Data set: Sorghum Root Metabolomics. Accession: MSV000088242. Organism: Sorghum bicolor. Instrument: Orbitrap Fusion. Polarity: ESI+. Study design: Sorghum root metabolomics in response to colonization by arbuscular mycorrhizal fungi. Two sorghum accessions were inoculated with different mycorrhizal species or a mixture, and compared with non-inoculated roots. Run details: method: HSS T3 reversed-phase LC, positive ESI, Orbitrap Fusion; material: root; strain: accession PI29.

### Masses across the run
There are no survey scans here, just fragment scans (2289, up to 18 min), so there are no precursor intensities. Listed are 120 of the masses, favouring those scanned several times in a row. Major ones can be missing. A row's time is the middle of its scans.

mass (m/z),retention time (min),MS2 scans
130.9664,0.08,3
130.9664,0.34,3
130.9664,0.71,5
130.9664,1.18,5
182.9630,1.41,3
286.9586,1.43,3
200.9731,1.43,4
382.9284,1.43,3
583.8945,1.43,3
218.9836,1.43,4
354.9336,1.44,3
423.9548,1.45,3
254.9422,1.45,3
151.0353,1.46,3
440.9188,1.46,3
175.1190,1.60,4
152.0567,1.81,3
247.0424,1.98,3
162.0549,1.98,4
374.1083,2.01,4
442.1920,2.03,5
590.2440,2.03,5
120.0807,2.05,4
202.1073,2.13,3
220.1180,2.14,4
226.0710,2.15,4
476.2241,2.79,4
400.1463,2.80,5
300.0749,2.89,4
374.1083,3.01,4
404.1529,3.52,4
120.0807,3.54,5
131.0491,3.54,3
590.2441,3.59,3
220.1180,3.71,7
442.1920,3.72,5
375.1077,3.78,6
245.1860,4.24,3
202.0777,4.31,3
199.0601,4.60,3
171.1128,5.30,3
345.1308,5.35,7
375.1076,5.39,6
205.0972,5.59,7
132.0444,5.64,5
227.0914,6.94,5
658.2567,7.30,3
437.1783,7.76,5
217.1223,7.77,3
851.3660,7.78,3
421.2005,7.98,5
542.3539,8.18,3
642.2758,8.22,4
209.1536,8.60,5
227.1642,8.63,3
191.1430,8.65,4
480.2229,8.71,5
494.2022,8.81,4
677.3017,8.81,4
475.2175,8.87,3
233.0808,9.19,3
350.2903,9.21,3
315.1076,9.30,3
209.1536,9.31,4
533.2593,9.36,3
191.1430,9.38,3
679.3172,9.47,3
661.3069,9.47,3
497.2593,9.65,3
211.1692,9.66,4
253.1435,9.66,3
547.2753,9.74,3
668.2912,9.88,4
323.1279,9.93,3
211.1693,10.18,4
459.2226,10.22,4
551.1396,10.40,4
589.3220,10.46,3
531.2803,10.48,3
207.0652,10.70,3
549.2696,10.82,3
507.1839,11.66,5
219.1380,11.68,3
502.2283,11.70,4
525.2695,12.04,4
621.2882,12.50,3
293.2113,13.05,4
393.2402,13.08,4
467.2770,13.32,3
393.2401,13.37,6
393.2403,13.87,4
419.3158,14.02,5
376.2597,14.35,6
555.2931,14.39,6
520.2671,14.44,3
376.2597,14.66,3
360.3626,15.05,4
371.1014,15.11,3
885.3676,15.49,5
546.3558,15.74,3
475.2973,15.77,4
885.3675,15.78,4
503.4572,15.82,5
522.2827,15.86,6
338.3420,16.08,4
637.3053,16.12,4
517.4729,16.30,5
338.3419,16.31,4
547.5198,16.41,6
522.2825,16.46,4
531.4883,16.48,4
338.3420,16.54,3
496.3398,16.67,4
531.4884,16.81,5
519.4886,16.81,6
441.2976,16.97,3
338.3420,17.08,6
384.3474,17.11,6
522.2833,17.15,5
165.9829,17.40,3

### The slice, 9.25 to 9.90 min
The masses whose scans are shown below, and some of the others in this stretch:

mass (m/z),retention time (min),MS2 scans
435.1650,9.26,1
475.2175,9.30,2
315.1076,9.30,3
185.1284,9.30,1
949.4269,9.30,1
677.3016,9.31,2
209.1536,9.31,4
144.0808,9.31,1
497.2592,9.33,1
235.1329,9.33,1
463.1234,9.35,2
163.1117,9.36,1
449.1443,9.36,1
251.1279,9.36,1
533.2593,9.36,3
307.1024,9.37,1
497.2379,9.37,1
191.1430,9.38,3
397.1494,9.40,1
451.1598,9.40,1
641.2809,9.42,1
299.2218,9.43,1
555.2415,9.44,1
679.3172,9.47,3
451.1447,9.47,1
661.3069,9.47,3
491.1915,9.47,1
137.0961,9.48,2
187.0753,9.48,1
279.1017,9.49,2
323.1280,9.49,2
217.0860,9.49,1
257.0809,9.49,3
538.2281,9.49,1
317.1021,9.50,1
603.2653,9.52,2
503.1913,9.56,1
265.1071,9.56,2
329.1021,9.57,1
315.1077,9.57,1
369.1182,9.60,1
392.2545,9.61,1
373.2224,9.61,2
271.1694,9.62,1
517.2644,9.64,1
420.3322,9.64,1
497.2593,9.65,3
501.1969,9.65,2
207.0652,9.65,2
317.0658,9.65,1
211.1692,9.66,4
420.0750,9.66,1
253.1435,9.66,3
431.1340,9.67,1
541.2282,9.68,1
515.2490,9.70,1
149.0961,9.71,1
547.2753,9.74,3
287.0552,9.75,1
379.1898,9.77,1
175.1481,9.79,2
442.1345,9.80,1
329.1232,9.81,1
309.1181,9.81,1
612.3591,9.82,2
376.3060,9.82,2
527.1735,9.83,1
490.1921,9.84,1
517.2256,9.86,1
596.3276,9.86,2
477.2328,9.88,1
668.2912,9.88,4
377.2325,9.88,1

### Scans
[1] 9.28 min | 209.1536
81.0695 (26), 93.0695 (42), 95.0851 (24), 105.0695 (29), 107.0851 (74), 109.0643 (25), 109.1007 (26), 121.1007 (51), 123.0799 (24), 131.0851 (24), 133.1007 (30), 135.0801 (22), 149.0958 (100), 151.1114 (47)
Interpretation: The ion is C13H21O2+. Estimated probability 1.00.
Assigned peaks:
- 81.0695 C6H9+
- 93.0695 C7H9+
- 95.0851 C7H11+
- 105.0695 C8H9+
- 107.0851 C8H11+
- 109.0643 C7H9O+
- 109.1007 C8H13+
- 121.1007 C9H13+ (loss of C4H8O2)
- 123.0799 C8H11O+ (loss of C5H10O)
- 131.0851 C10H11+
- 133.1007 C10H13+ (loss of C3H8O2)
- 135.0801 C9H11O+ (loss of C4H10O)
- 149.0958 C10H13O+ (loss of C3H8O)
- 151.1114 C10H15O+ (loss of C3H6O)

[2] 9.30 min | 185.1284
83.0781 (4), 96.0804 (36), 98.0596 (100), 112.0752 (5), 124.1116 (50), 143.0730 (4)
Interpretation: The ion is C9H17N2O2+. Estimated probability 0.99.
Assigned peaks:
- 96.0804 C6H10N+ (loss of C3H7NO2)
- 98.0596 C5H8NO+ (loss of C4H9NO)
- 112.0752 C6H10NO+ (loss of C3H7NO)
- 124.1116 C8H14N+ (loss of CH3NO2)

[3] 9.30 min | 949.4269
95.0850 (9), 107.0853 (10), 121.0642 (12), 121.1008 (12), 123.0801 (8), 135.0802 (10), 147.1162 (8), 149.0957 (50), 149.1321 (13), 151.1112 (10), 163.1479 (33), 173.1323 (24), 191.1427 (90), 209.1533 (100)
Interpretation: Fragments with one fitting formula: 173.1323 C13H17+, 163.1479 C12H19+, 151.1112 C10H15O+, 149.1321 C11H17+, 149.0957 C10H13O+, 147.1162 C11H15+, 135.0802 C9H11O+, 123.0801 C8H11O+, 121.1008 C9H13+, 121.0642 C8H9O+, 107.0853 C8H11+, 95.0850 C7H11+.

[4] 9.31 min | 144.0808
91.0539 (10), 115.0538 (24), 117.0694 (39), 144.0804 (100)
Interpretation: The ion is C10H10N+. Estimated probability 1.00.
Assigned peaks:
- 91.0539 C7H7+ (loss of C3H3N)
- 115.0538 C9H7+ (loss of CH3N)
- 117.0694 C9H9+ (loss of HCN)
- 144.0804 C10H10N+ precursor

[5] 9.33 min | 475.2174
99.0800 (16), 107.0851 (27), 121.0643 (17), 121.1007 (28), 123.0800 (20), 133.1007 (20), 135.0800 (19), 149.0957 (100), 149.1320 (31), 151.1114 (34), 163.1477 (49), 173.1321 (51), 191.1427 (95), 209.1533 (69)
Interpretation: The ion is C22H35O11+. Estimated probability 1.00.
Assigned peaks:
- 99.0800 C6H11O+
- 107.0851 C8H11+
- 121.0643 C8H9O+
- 121.1007 C9H13+
- 123.0800 C8H11O+
- 133.1007 C10H13+
- 135.0800 C9H11O+
- 149.0957 C10H13O+
- 149.1320 C11H17+
- 151.1114 C10H15O+
- 163.1477 C12H19+
- 173.1321 C13H17+
- 191.1427 C13H19O+
- 209.1533 C13H21O2+

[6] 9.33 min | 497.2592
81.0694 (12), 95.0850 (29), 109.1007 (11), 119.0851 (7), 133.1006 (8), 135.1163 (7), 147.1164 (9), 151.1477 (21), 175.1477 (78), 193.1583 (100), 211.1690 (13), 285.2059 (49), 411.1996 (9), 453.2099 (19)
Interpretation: Ion C22H41O12+, likely [M+H]+ of C22H40O12; structure open. Estimated probability 0.89.
Assigned peaks:
- 81.0694 C6H9+
- 95.0850 C7H11+
- 109.1007 C8H13+
- 119.0851 C9H11+
- 133.1006 C10H13+
- 135.1163 C10H15+
- 147.1164 C11H15+
- 151.1477 C11H19+
- 175.1477 C13H19+
- 193.1583 C13H21O+
- 211.1690 C13H23O2+
- 285.2059 C16H29O4+
- 411.1996 C21H31O8+

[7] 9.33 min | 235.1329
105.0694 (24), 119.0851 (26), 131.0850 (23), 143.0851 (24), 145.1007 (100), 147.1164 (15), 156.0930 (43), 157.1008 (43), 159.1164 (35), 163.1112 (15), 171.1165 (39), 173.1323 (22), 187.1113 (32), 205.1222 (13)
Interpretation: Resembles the [M+H-H2O]+ spectrum of a known compound (CC1C(=O)CC2C3CCC(C(=O)O)C12CC3(C)CO, m/z 249.1485); the precursor differs by -CH2. That gives C14H19O3+. Treat the relationship as a lead only.
Assigned peaks:
- 105.0694 C8H9+
- 119.0851 C9H11+
- 131.0850 C10H11+
- 143.0851 C11H11+ (loss of C3H8O3)
- 145.1007 C11H13+ (loss of C3H6O3)
- 147.1164 C11H15+ (loss of C3H4O3)
- 156.0930 C12H12+•
- 157.1008 C12H13+ (loss of C2H6O3)
- 159.1164 C12H15+ (loss of C2H4O3)
- 171.1165 C13H15+ (loss of CH2O2 + H2O)
- 173.1323 C13H17+ (loss of CH2O3)
- 205.1222 C13H17O2+ (loss of CH2O)

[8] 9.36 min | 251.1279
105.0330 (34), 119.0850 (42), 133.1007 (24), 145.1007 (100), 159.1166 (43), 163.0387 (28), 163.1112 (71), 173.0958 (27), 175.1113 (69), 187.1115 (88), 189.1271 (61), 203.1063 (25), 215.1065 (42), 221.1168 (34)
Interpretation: Ion C14H19O4+, likely [M+H]+ of C14H18O4; structure open. Estimated probability 0.98.
Assigned peaks:
- 105.0330 C7H5O+
- 119.0850 C9H11+
- 133.1007 C10H13+
- 145.1007 C11H13+
- 159.1166 C12H15+ (loss of C2H4O4)
- 163.0387 C9H7O3+ (loss of C5H12O)
- 163.1112 C11H15O+ (loss of C3H4O3)
- 173.0958 C12H13O+ (loss of C2H6O3)
- 175.1113 C12H15O+ (loss of C2H4O3)
- 187.1115 C13H15O+ (loss of CH2O2 + H2O)
- 189.1271 C13H17O+ (loss of CH2O3)
- 203.1063 C13H15O2+ (loss of CH4O2)
- 215.1065 C14H15O2+ (loss of 2 H2O)
- 221.1168 C13H17O3+ (loss of CH2O)

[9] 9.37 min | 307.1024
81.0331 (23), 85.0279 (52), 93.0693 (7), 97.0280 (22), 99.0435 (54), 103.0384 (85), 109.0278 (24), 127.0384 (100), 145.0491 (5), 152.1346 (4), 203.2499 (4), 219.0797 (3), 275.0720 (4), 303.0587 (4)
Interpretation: The ion is C12H19O9+. Estimated probability 1.00.
Assigned peaks:
- 81.0331 C5H5O+
- 85.0279 C4H5O2+
- 93.0693 C7H9+
- 97.0280 C5H5O2+
- 99.0435 C5H7O2+
- 103.0384 C4H7O3+
- 109.0278 C6H5O2+
- 127.0384 C6H7O3+
- 145.0491 C6H9O4+

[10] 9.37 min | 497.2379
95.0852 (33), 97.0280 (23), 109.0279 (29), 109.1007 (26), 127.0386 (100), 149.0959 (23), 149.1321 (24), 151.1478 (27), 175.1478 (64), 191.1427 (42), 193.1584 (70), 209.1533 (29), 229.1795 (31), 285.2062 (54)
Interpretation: The ion is C25H37O10+. This ion alone may not settle the call. Estimated probability 0.93.
Assigned peaks:
- 95.0852 C7H11+
- 97.0280 C5H5O2+
- 109.0279 C6H5O2+
- 109.1007 C8H13+
- 127.0386 C6H7O3+
- 149.0959 C10H13O+
- 149.1321 C11H17+
- 151.1478 C11H19+
- 175.1478 C13H19+
- 191.1427 C13H19O+
- 193.1584 C13H21O+
- 209.1533 C13H21O2+
- 229.1795 C13H25O3+

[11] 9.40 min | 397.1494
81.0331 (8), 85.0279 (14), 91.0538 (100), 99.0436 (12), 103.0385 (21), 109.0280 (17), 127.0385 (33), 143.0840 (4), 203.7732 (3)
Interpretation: The ion is C19H25O9+. Estimated probability 0.99.
Assigned peaks:
- 81.0331 C5H5O+
- 85.0279 C4H5O2+
- 91.0538 C7H7+
- 99.0436 C5H7O2+
- 103.0385 C4H7O3+
- 109.0280 C6H5O2+
- 127.0385 C6H7O3+

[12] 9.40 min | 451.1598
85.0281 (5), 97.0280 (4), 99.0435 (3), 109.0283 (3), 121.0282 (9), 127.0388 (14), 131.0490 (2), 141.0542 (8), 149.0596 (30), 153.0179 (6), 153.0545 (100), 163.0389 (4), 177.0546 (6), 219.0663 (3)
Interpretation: The ion is C22H27O10+. Estimated probability 0.99.
Assigned peaks:
- 85.0281 C4H5O2+
- 121.0282 C7H5O2+
- 127.0388 C6H7O3+
- 141.0542 C7H9O3+
- 149.0596 C9H9O2+
- 153.0179 C7H5O4+
- 153.0545 C8H9O3+
- 177.0546 C10H9O3+

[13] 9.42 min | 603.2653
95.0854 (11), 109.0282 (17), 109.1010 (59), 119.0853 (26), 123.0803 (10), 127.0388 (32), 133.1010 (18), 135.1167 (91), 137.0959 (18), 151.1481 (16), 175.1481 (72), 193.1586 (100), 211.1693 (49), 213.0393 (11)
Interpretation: The ion is C28H43O14+. Estimated probability 0.95.
Assigned peaks:
- 95.0854 C7H11+
- 109.0282 C6H5O2+
- 109.1010 C8H13+
- 119.0853 C9H11+
- 123.0803 C8H11O+
- 127.0388 C6H7O3+
- 133.1010 C10H13+
- 135.1167 C10H15+
- 137.0959 C9H13O+
- 151.1481 C11H19+
- 175.1481 C13H19+
- 193.1586 C13H21O+
- 211.1693 C13H23O2+
- 213.0393 C9H9O6+

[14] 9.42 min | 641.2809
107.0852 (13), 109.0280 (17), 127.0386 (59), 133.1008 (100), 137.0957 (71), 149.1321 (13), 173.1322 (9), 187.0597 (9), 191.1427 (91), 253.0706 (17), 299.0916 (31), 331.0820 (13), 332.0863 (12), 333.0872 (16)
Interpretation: The ion is C31H45O14+. Estimated probability 0.94.
Assigned peaks:
- 107.0852 C8H11+
- 109.0280 C6H5O2+
- 127.0386 C6H7O3+
- 133.1008 C10H13+
- 137.0957 C9H13O+
- 149.1321 C11H17+
- 173.1322 C13H17+
- 187.0597 C8H11O5+
- 191.1427 C13H19O+
- 253.0706 C12H13O6+

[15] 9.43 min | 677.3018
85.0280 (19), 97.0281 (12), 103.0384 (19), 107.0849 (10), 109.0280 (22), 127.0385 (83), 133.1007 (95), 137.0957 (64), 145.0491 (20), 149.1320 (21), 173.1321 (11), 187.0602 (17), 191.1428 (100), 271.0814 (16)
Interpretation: Ion C31H49O16+, likely [M+H]+ of C31H48O16; structure open. Estimated probability 0.95.
Assigned peaks:
- 85.0280 C4H5O2+
- 97.0281 C5H5O2+
- 103.0384 C4H7O3+
- 107.0849 C8H11+
- 109.0280 C6H5O2+
- 127.0385 C6H7O3+
- 133.1007 C10H13+
- 137.0957 C9H13O+
- 145.0491 C6H9O4+
- 149.1320 C11H17+
- 173.1321 C13H17+
- 187.0602 C8H11O5+
- 191.1428 C13H19O+
Possible structures for C31H48O16 [M+H]+ (probability):
- CC1=CC(=O)CC(C)(C)C1C=CC(C)OC1OC(COC(=O)CC(C)(O)CC(=O)O)C(O)C(O)C1OC1OC(CO)C(O)C(O)C1O (in silico): 11%
- not listed: 89%

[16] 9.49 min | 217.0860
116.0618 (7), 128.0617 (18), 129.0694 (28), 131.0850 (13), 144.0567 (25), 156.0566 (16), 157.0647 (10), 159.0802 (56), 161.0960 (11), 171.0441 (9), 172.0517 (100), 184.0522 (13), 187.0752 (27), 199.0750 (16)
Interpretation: Level 3: related to the [M+H-H2O]+ ion of 1-[3-hydroxy-2-(2-hydroxypropan-2-yl)-2,3-dihydro-1-benzofuran-5-yl]ethanone, CC(=O)c1ccc2c(c1)C(O)C(C(C)(C)O)O2, with -H2 (-2.0157 Da). That gives C13H13O3+. The link is tentative.
Assigned peaks:
- 129.0694 C10H9+ (loss of C3H4O3)
- 131.0850 C10H11+ (loss of C3H2O3)
- 144.0567 C10H8O+•
- 156.0566 C11H8O+•
- 157.0647 C11H9O+ (loss of C2H4O2)
- 159.0802 C11H11O+ (loss of C2H2O2)
- 172.0517 C11H8O2+•
- 184.0522 C12H8O2+•
- 187.0752 C12H11O2+ (loss of CH2O)
- 199.0750 C13H11O2+ (loss of H2O)

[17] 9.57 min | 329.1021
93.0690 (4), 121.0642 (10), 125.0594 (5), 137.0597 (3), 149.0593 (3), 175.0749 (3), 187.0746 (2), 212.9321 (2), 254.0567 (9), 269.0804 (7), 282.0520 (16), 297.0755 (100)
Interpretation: Ion C18H17O6+, likely [M+H]+ of C18H16O6; structure open. Estimated probability 0.86.
Assigned peaks:
- 93.0690 C7H9+
- 121.0642 C8H9O+
- 125.0594 C7H9O2+
- 269.0804 C16H13O4+ (loss of C2H4O2)
- 282.0520 C16H10O5+•
- 297.0755 C17H13O5+ (loss of CH4O)
Possible structures for C18H16O6 [M+H]+ (probability):
- COC(=O)c1c(-c2ccc(O)cc2OC)oc2cc(OC)ccc12: 17%
- COc1cc2c(cc1C1=Cc3ccc(O)cc3OC1OC)OCO2: 3%
- not listed: 80%

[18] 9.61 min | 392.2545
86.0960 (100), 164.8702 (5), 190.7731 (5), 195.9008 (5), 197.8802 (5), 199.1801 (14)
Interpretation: Ion C21H34N3O4+, likely [M+H]+ of C21H33N3O4; structure open. Estimated probability 0.73.
Assigned peaks:
- 86.0960 C5H12N+
- 199.1801 C11H23N2O+
Possible structures for C21H33N3O4 [M+H]+ (probability):
- Ile-Ile-Phe, CCC(C)C(N)C(=O)NC(C(=O)NC(Cc1ccccc1)C(=O)O)C(C)CC: 14%
- Leu-Ile-Phe, CCC(C)C(NC(=O)C(N)CC(C)C)C(=O)NC(Cc1ccccc1)C(=O)O: 9%
- Ile-Leu-Phe, CCC(C)C(N)C(=O)NC(CC(C)C)C(=O)NC(Cc1ccccc1)C(=O)O: 8%
- Leu-Leu-Phe, CC(C)CC(N)C(=O)NC(CC(C)C)C(=O)NC(Cc1ccccc1)C(=O)O: 6%
- not listed: 63%

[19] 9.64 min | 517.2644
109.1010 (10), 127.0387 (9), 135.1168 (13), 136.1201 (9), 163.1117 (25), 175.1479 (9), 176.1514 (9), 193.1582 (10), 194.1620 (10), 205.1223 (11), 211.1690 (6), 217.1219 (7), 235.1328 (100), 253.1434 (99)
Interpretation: Best ion formula, uncertain: C25H41O11+. Estimated probability 0.69.
Assigned peaks:
- 109.1010 C8H13+
- 127.0387 C6H7O3+
- 135.1168 C10H15+
- 163.1117 C11H15O+
- 175.1479 C13H19+
- 193.1582 C13H21O+
- 205.1223 C13H17O2+
- 211.1690 C13H23O2+
- 217.1219 C14H17O2+
- 235.1328 C14H19O3+
- 253.1434 C14H21O4+

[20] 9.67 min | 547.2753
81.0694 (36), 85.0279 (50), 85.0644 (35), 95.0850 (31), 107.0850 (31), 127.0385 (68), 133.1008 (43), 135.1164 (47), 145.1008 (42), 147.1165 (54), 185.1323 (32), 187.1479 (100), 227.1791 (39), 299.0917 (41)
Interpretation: The ion is C26H43O12+. Estimated probability 0.95.
Assigned peaks:
- 81.0694 C6H9+
- 85.0279 C4H5O2+
- 85.0644 C5H9O+
- 95.0850 C7H11+
- 107.0850 C8H11+
- 127.0385 C6H7O3+
- 133.1008 C10H13+
- 135.1164 C10H15+
- 145.1008 C11H13+
- 147.1165 C11H15+
- 185.1323 C14H17+
- 187.1479 C14H19+
- 227.1791 C17H23+

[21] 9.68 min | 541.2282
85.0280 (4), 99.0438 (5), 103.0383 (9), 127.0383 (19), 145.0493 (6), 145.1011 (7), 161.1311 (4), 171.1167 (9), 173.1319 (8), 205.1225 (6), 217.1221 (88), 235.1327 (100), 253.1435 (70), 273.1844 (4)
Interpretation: The ion is C26H37O12+. Estimated probability 1.00.
Assigned peaks:
- 85.0280 C4H5O2+
- 99.0438 C5H7O2+
- 103.0383 C4H7O3+
- 127.0383 C6H7O3+
- 145.0493 C6H9O4+
- 145.1011 C11H13+
- 161.1311 C12H17+
- 171.1167 C13H15+
- 173.1319 C13H17+
- 205.1225 C13H17O2+
- 217.1221 C14H17O2+
- 235.1327 C14H19O3+
- 253.1435 C14H21O4+
- 273.1844 C18H25O2+

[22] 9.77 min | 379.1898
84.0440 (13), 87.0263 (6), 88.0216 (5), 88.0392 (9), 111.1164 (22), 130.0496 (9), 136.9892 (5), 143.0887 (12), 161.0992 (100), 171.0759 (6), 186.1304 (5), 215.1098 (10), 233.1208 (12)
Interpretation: Ion C16H31N2O6S+, likely [M+H]+ of C16H30N2O6S; structure open. Estimated probability 0.97.
Assigned peaks:
- 84.0440 C4H6NO+
- 87.0263 C4H7S+
- 88.0216 C3H6NS+
- 88.0392 C3H6NO2+
- 111.1164 C8H15+
- 130.0496 C5H8NO3+
- 136.9892 C3H5O4S+
- 143.0887 C8H15S+
- 161.0992 C8H17OS+
- 171.0759 C7H11N2O3+
- 186.1304 C10H20NS+
- 215.1098 C11H19O2S+

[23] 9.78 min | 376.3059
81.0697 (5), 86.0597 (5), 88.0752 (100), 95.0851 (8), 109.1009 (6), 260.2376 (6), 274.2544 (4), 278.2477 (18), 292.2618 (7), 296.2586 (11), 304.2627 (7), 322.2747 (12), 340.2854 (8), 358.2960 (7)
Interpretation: Ion C20H42NO5+, likely [M+H]+ of C20H41NO5; structure open. Estimated probability 0.95.
Assigned peaks:
- 81.0697 C6H9+
- 86.0597 C4H8NO+
- 88.0752 C4H10NO+
- 95.0851 C7H11+
- 109.1009 C8H13+
- 278.2477 C18H32NO+
- 292.2618 C19H34NO+
- 304.2627 C20H34NO+

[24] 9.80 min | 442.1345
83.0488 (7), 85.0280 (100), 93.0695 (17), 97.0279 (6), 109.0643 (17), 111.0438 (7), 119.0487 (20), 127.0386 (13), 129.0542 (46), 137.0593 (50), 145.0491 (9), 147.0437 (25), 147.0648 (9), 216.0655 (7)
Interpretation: Level 4: C19H20O11 | [M+NH4]+.
Assigned peaks:
- 83.0488 C5H7O+
- 85.0280 C4H5O2+
- 93.0695 C7H9+
- 97.0279 C5H5O2+
- 109.0643 C7H9O+
- 111.0438 C6H7O2+
- 119.0487 C8H7O+
- 127.0386 C6H7O3+
- 129.0542 C6H9O3+
- 137.0593 C8H9O2+
- 145.0491 C6H9O4+
- 147.0437 C9H7O2+
- 147.0648 C6H11O4+
- 216.0655 C12H10NO3+

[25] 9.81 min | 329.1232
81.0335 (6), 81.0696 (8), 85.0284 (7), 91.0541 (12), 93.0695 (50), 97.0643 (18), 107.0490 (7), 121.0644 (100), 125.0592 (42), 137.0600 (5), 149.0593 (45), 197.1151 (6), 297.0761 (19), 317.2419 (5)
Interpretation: [M+H-H2O]+ of C15H22O9; a weak lead is aucubin, OCC1=CC(O)C2C=COC(OC3OC(CO)C(O)C(O)C3O)C12 or something close to it. Estimated probability 0.55. Class: Prenol lipids.
Assigned peaks:
- 81.0335 C5H5O+
- 81.0696 C6H9+
- 85.0284 C4H5O2+
- 91.0541 C7H7+
- 93.0695 C7H9+
- 97.0643 C6H9O+
- 107.0490 C7H7O+
- 121.0644 C8H9O+
- 125.0592 C7H9O2+
- 137.0600 C8H9O2+
- 149.0593 C9H9O2+

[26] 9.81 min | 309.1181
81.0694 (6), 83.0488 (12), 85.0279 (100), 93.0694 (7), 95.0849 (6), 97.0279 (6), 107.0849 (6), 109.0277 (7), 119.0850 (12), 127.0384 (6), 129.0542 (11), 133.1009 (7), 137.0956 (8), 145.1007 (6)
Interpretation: Best ion formula, uncertain: C12H21O9+. Estimated probability 0.89.
Assigned peaks:
- 81.0694 C6H9+
- 83.0488 C5H7O+
- 85.0279 C4H5O2+
- 93.0694 C7H9+
- 95.0849 C7H11+
- 97.0279 C5H5O2+
- 107.0849 C8H11+
- 109.0277 C6H5O2+
- 119.0850 C9H11+
- 127.0384 C6H7O3+
- 129.0542 C6H9O3+
- 133.1009 C10H13+
- 137.0956 C9H13O+
- 145.1007 C11H13+

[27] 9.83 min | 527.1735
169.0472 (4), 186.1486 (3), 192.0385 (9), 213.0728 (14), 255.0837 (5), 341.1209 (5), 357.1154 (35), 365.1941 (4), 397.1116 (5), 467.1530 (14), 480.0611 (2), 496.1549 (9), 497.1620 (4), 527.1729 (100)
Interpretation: Ion C22H32NaO13+, likely [M+Na]+ of C22H32O13; structure open. Estimated probability 0.98.
Assigned peaks:
- 169.0472 C6H10NaO4+
- 192.0385 C8H9NaO4+•
- 213.0728 C8H14NaO5+
- 255.0837 C10H16NaO6+
- 357.1154 C14H22NaO9+
- 365.1941 C20H29O6+
- 397.1116 C18H21O10+
- 467.1530 C22H27O11+
- 496.1549 C21H29NaO12+•
- 497.1620 C21H30NaO12+ (loss of CH2O)
- 527.1729 C22H32NaO13+ precursor

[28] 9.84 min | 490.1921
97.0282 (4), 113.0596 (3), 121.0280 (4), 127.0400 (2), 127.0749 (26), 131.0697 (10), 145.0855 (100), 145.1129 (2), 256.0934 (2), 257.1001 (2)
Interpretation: Ion C21H32NO12+, likely [M+NH4]+ of C21H28O12; structure open. Estimated probability 0.89.
Assigned peaks:
- 127.0749 C7H11O2+
- 131.0697 C6H11O3+
- 145.0855 C7H13O3+

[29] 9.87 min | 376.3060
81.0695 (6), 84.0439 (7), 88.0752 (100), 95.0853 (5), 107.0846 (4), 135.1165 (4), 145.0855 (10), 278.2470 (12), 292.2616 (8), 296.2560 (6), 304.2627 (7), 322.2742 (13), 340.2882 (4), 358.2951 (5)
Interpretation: Ion C20H42NO5+, likely [M+H]+ of C20H41NO5; structure open. Estimated probability 0.94.
Assigned peaks:
- 81.0695 C6H9+
- 84.0439 C4H6NO+
- 88.0752 C4H10NO+
- 95.0853 C7H11+
- 135.1165 C10H15+
- 145.0855 C7H13O3+
- 278.2470 C18H32NO+
- 292.2616 C19H34NO+
- 304.2627 C20H34NO+

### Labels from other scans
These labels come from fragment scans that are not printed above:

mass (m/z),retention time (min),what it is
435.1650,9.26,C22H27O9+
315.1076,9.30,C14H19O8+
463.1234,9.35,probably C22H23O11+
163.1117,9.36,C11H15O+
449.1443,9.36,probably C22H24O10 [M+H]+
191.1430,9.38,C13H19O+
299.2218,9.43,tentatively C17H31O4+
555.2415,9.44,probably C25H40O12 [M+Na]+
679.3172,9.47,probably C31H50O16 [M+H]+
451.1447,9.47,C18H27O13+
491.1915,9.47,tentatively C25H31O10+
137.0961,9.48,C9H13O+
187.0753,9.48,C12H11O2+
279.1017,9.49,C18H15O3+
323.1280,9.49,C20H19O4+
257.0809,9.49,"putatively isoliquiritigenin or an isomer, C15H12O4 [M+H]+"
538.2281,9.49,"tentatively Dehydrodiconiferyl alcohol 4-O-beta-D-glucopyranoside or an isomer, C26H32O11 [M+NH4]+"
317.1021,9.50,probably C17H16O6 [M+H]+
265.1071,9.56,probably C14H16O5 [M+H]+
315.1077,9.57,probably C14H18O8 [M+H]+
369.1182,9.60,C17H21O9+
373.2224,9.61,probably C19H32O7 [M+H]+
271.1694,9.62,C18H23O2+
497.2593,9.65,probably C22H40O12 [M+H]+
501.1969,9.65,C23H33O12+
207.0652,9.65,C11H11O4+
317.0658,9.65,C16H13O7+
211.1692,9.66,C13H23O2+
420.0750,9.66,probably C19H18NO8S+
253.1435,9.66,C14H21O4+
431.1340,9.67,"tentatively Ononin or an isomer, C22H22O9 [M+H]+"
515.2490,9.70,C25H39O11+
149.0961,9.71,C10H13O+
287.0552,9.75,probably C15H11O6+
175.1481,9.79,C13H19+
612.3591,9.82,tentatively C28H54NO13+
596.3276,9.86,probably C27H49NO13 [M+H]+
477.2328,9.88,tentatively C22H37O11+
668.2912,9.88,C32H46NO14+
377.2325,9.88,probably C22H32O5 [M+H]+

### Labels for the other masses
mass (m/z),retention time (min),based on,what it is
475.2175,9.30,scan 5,C22H35O11+
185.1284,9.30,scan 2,C9H17N2O2+
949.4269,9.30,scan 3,not assigned
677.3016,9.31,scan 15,probably C31H48O16 [M+H]+
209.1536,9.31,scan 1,C13H21O2+
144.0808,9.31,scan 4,C10H10N+
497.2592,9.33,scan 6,probably C22H40O12 [M+H]+
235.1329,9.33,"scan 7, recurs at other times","C14H19O3+ (perhaps background, or a peak's tail)"
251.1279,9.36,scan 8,probably C14H18O4 [M+H]+
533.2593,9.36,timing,probably [M+H]+ of the molecule that gives 555.2415 (C25H40O12)
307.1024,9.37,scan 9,C12H19O9+
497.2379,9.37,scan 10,probably C25H37O10+
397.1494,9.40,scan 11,C19H25O9+
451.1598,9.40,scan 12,C22H27O10+
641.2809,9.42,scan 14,C31H45O14+
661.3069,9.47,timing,probably [M+H-H2O]+ of the molecule that gives 679.3172 (C31H50O16)
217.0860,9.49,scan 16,C13H13O3+
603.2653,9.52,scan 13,C28H43O14+
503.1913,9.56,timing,probably [M+H-H2O]+ of the molecule that gives 538.2281 (C26H32O11)
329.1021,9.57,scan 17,probably C18H16O6 [M+H]+
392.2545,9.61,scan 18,probably C21H33N3O4 [M+H]+
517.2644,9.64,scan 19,tentatively C25H41O11+
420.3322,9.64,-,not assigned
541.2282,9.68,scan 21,C26H37O12+
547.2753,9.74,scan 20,C26H43O12+
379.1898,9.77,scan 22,probably C16H30N2O6S [M+H]+
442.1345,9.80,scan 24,probably C19H20O11 [M+NH4]+
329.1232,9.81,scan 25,"tentatively aucubin or an isomer, C15H22O9 [M+H-H2O]+"
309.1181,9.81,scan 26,tentatively C12H21O9+
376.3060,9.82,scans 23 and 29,probably C20H41NO5 [M+H]+
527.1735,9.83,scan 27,probably C22H32O13 [M+Na]+
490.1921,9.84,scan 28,probably C21H28O12 [M+NH4]+
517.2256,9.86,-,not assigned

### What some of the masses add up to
- At 9.44 min, 2 masses probably come from one molecule, C25H40O12: 555.2415 [M+Na]+ and 533.2593 [M+H]+.
- At 9.47 min, 2 masses probably come from one molecule, C31H50O16: 679.3172 [M+H]+ and 661.3069 [M+H-H2O]+.
- At 9.49 min, 2 masses probably come from one molecule, tentatively Dehydrodiconiferyl alcohol 4-O-beta-D-glucopyranoside or an isomer (C26H32O11): 538.2281 [M+NH4]+ and 503.1913 [M+H-H2O]+.